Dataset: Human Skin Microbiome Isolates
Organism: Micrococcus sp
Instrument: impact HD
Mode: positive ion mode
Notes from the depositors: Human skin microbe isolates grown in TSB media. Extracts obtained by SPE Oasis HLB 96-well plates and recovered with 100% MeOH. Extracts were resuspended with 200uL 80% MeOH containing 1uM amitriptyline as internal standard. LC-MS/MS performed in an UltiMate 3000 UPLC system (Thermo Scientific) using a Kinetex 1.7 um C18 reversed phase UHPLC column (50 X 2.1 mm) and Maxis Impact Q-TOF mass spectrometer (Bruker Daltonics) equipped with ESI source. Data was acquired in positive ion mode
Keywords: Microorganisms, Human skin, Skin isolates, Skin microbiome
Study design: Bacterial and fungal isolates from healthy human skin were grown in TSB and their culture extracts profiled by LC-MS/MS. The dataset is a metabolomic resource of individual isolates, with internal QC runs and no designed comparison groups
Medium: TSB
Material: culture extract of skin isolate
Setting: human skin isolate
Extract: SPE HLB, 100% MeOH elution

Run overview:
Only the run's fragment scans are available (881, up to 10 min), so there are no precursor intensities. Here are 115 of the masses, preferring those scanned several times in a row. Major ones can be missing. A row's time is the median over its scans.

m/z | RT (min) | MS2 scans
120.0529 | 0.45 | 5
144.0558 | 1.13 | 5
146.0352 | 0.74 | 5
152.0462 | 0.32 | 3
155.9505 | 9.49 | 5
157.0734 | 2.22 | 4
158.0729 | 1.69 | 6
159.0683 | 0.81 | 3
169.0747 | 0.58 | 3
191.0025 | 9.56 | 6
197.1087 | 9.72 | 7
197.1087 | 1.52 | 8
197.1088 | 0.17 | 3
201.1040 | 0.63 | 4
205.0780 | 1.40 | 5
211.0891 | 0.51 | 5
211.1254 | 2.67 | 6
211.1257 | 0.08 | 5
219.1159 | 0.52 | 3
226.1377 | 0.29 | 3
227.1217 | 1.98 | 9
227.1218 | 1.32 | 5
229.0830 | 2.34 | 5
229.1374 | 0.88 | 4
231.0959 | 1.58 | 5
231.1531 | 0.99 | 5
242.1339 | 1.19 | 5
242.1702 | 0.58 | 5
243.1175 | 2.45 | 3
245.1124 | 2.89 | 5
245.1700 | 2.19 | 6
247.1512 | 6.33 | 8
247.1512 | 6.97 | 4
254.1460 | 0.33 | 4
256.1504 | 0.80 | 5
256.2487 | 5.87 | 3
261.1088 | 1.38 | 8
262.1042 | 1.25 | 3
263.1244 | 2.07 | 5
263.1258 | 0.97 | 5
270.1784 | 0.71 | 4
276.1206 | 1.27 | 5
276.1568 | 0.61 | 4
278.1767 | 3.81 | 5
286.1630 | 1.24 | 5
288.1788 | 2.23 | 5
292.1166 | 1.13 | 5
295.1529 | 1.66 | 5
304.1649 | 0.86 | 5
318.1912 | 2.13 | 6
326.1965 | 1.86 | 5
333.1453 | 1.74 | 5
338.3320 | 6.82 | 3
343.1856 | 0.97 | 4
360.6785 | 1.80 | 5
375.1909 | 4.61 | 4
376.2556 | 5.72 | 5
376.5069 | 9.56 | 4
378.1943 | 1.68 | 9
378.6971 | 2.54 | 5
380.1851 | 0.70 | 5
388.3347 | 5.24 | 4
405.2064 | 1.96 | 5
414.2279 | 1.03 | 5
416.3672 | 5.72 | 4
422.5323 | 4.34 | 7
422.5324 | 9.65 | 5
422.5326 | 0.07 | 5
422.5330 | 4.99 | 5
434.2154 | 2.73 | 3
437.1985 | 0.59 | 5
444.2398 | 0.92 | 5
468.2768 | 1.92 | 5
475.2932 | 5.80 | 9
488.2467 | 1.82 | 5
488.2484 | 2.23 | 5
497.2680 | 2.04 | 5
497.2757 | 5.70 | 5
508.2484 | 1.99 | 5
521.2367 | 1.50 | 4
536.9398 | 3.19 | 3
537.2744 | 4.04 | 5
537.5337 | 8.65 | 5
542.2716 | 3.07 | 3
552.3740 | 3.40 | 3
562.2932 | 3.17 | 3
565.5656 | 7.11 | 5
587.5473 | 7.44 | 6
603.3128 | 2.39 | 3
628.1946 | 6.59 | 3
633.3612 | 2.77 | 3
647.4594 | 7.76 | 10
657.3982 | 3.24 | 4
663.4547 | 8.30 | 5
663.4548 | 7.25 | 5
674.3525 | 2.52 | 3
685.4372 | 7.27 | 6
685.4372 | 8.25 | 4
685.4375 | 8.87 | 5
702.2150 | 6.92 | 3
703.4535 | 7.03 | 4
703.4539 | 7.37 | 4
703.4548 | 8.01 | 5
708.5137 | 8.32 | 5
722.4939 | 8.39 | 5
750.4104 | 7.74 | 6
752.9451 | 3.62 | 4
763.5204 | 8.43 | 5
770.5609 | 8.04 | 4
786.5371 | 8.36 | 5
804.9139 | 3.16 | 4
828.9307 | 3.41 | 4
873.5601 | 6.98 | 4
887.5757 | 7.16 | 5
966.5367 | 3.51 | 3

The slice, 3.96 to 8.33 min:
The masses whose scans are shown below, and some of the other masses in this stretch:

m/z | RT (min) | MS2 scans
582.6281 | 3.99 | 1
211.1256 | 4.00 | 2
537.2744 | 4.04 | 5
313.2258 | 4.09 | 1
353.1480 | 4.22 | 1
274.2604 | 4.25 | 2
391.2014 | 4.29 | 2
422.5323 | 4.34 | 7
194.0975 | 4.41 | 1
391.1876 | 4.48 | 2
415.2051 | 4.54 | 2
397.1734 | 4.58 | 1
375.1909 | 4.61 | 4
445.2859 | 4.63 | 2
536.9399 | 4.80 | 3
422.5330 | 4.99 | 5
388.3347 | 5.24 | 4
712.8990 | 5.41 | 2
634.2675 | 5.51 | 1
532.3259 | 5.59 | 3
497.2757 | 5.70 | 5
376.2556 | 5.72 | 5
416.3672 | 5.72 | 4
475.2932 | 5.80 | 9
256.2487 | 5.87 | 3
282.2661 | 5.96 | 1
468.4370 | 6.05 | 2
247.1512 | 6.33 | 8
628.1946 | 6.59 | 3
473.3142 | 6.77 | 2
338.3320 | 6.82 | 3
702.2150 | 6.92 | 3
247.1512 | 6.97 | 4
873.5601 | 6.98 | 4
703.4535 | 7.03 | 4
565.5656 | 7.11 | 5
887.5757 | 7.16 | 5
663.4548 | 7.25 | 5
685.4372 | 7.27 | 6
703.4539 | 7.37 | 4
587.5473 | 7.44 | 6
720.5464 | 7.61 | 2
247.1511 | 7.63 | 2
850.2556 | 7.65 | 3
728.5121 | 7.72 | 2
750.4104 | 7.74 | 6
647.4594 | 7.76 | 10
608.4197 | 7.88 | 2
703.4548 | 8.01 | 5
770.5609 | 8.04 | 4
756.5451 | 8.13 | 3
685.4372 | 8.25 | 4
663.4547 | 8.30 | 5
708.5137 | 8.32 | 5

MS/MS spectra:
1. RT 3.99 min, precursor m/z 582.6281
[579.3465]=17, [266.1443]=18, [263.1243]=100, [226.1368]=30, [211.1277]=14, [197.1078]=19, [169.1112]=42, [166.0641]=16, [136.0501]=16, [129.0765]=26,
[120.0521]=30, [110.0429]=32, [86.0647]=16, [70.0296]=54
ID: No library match. Formula: undetermined. Fragments with one fitting formula: 136.0501 C6H6N3O+.

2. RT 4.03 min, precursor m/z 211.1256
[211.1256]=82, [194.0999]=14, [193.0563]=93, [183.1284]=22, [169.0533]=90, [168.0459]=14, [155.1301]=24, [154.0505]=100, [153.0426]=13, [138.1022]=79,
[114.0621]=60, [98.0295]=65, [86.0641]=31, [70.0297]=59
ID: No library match. Formula: undetermined.

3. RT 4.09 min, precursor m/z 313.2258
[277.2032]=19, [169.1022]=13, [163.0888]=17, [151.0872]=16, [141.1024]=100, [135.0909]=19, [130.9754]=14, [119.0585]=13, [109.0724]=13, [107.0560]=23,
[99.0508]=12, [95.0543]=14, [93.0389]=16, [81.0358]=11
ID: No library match. Formula: undetermined. Neutral losses: 2 H2O to 277.2032. Fragments with one fitting formula: 141.1024 C7H13N2O+.

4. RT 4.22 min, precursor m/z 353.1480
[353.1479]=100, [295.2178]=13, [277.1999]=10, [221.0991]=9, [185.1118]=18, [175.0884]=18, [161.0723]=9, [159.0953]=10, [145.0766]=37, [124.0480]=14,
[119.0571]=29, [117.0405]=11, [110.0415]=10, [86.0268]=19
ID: Best ion formula, uncertain: C18H22N2NaO4+. A better scan would help confirm this.

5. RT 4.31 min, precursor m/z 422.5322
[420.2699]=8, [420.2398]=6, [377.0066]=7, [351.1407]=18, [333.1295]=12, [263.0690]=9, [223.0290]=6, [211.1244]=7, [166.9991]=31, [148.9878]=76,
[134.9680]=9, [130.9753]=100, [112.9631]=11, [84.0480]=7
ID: Likely inorganic or metal-containing ion. Confidence 0.80.

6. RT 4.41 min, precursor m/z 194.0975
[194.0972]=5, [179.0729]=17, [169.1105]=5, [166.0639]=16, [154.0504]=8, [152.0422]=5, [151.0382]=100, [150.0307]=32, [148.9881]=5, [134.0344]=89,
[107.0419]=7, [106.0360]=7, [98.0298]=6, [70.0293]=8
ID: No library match. Formula: undetermined.

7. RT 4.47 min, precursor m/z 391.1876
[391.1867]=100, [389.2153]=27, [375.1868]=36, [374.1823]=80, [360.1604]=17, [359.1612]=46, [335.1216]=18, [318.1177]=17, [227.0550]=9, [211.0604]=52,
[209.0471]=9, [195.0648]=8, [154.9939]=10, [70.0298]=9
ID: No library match. Candidate ion formulas, none certain: C20H27N2O6+, score 0.08. Neutral losses: CH4O to 359.1612.

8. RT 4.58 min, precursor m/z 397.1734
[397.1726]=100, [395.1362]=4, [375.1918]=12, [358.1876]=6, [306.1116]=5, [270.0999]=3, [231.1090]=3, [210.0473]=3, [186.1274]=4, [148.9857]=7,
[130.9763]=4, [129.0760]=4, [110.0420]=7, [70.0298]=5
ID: Best ion formula, uncertain: C20H26N2NaO5+. A better scan would help confirm this.

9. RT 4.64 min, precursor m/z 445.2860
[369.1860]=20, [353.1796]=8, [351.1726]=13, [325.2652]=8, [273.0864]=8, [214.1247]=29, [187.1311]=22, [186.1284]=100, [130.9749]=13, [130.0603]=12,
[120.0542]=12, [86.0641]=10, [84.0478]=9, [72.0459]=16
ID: Best ion formula, uncertain: C29H37N2O2+.

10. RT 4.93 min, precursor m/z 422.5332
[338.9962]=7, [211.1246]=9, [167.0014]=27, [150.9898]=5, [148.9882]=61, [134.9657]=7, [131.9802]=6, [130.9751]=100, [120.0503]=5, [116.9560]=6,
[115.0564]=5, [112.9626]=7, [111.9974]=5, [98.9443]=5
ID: Likely inorganic or metal-containing ion. Confidence 0.80.

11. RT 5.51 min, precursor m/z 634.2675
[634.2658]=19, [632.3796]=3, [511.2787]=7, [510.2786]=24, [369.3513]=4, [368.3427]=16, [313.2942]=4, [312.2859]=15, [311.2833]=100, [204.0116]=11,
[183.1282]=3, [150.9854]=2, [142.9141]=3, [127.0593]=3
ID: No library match. Candidate ion formulas, none certain: C30H47NNaO8P2+, score 0.17.

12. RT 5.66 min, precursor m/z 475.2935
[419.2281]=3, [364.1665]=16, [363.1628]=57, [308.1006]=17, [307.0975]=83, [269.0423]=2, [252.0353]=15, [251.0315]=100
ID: Best ion formula, uncertain: C26H35N8O+. This ion alone may not settle the call. Some main peaks are unassigned, so the spectrum may be mixed.

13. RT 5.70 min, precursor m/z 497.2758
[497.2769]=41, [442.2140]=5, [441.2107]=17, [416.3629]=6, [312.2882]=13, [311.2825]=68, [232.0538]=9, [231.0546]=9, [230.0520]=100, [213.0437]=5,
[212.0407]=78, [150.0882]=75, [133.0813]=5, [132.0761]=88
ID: Best ion formula, uncertain: C27H37N4O5+. A better scan would help confirm this.

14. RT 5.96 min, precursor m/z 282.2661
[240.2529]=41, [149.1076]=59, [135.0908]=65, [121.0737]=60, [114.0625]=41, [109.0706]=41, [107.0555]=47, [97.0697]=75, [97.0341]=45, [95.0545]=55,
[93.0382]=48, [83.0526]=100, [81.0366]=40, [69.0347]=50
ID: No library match. Formula: undetermined.

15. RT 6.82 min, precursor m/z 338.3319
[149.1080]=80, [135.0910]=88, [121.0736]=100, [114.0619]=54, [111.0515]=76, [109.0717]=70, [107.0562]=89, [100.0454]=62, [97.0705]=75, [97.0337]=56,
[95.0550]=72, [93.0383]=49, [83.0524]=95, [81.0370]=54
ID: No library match. Formula: undetermined.

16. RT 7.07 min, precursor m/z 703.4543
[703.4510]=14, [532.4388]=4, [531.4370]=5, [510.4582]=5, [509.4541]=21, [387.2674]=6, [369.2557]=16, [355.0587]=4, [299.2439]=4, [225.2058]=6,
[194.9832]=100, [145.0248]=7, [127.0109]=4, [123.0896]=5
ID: Best ion formula, uncertain: C35H69NaO10P+.
Peak formulas, by exact mass:
  m/z 509.4541 C30H62NaO4+
  m/z 531.4370 C32H60NaO4+
  m/z 703.4510 precursor

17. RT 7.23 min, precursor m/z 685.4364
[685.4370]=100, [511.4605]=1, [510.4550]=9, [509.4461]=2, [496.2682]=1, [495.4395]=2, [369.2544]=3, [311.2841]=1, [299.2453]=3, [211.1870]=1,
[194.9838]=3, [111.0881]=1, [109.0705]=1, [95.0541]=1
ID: Best ion formula, uncertain: C37H67O7P2+. A better scan would help confirm this. Confidence 0.88.
Peak formulas, by exact mass:
  m/z 369.2544 C21H38O3P+
  m/z 495.4395 C31H59O4+
  m/z 685.4370 precursor

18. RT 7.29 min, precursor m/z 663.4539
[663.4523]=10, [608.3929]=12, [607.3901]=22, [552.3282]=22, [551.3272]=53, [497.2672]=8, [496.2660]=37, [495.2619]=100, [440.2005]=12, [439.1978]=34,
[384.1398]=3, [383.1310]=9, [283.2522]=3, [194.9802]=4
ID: The ion is C42H64O4P+. A better scan would help confirm this.

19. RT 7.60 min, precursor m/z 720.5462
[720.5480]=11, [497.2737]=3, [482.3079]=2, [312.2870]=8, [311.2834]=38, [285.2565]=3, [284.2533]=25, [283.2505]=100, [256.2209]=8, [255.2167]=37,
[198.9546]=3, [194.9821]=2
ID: Best ion formula, uncertain: C39H77NO8P+. The selected precursor is its M+2 isotope peak. Confidence 0.61.

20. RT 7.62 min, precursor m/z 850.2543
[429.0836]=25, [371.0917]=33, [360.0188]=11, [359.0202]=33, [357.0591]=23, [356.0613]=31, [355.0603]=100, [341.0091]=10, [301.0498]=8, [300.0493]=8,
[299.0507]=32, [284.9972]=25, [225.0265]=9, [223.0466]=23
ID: Best ion formula, uncertain: C42H44NO18+. This ion alone may not settle the call. Confidence 0.73.
Peak formulas, by exact mass:
  m/z 223.0466 C10H9NO5+•
  m/z 284.9972 C6H7NO12+•
  m/z 300.0493 C15H10NO6+
  m/z 360.0188 C12H10NO12+
  m/z 371.0917 C23H15O5+
  m/z 429.0836 C24H15NO7+•

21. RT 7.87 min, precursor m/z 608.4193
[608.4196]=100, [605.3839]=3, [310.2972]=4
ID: Best ion formula, uncertain: C31H64NO6P2+. A better scan would help confirm this.

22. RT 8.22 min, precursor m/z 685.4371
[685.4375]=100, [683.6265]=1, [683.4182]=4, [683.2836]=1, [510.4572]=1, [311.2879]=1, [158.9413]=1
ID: The ion is C42H63NaO4P+. This ion alone may not settle the call.

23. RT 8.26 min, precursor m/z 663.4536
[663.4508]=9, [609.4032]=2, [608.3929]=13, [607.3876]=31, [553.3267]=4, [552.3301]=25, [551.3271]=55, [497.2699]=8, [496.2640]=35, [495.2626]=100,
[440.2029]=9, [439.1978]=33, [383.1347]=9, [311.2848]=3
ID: Neutral formula C42H63O4P ([M+H]+); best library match Tris(2,4-di-tert-butylphenyl)phosphate, SMILES CC(C)(C)c1ccc(OP(=O)(Oc2ccc(C(C)(C)C)cc2C(C)(C)C)Oc2ccc(C(C)(C)C)cc2C(C)(C)C)c(C(C)(C)C)c1. Isomers are not excluded.
Peak formulas, by exact mass:
  m/z 551.3271 C34H48O4P+
  m/z 663.4508 precursor

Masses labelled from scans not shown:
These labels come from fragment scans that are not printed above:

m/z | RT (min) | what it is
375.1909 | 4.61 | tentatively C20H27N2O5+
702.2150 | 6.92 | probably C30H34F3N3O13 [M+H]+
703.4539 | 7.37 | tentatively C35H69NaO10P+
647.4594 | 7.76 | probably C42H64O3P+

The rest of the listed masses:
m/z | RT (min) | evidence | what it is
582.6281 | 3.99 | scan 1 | not assigned
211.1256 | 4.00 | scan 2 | not assigned
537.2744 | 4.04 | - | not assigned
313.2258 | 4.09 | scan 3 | not assigned
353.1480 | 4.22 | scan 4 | tentatively C18H22N2NaO4+
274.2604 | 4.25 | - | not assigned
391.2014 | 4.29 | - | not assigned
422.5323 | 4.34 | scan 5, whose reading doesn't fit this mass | not assigned
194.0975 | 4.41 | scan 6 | not assigned
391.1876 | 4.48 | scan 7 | not assigned
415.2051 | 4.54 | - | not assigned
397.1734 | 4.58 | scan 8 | tentatively C20H26N2NaO5+
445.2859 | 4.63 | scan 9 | tentatively C29H37N2O2+
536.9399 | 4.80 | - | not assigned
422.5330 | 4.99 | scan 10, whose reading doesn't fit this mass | not assigned
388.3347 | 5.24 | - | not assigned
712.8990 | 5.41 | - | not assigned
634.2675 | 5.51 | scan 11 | not assigned
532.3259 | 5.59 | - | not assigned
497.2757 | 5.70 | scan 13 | tentatively C27H37N4O5+
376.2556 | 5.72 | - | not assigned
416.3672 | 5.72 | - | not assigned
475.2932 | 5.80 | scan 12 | tentatively C26H35N8O+ (the spectrum may be mixed)
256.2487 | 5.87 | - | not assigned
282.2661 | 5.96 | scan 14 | not assigned
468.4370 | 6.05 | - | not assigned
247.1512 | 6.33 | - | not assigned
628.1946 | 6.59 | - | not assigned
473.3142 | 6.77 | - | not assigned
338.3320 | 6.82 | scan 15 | not assigned
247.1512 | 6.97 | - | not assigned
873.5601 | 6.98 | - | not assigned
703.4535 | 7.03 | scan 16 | tentatively C35H69NaO10P+
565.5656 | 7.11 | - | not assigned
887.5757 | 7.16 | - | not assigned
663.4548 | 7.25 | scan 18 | probably C42H64O4P+
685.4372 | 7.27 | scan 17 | tentatively C37H67O7P2+
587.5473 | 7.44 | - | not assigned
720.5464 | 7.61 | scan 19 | perhaps an isotope peak of C39H77NO8P+
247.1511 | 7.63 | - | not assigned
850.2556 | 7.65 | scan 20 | tentatively C42H44NO18+
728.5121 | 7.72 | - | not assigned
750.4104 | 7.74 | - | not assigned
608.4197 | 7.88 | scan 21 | tentatively C31H64NO6P2+
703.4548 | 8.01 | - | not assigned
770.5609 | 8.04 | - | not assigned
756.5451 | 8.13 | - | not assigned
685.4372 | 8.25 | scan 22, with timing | probably [M+Na]+ of the molecule that gives 663.4547 (putatively Tris(2,4-di-tert-butylphenyl)phosphate), usually a lab contaminant
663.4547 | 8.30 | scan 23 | putatively Tris(2,4-di-tert-butylphenyl)phosphate, C42H63O4P [M+H]+, usually a lab contaminant
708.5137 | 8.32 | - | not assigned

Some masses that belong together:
- At 8.30 min, 2 masses probably come from one molecule, putatively Tris(2,4-di-tert-butylphenyl)phosphate (C42H63O4P), usually a lab contaminant: 663.4547 [M+H]+ and 685.4372 [M+Na]+.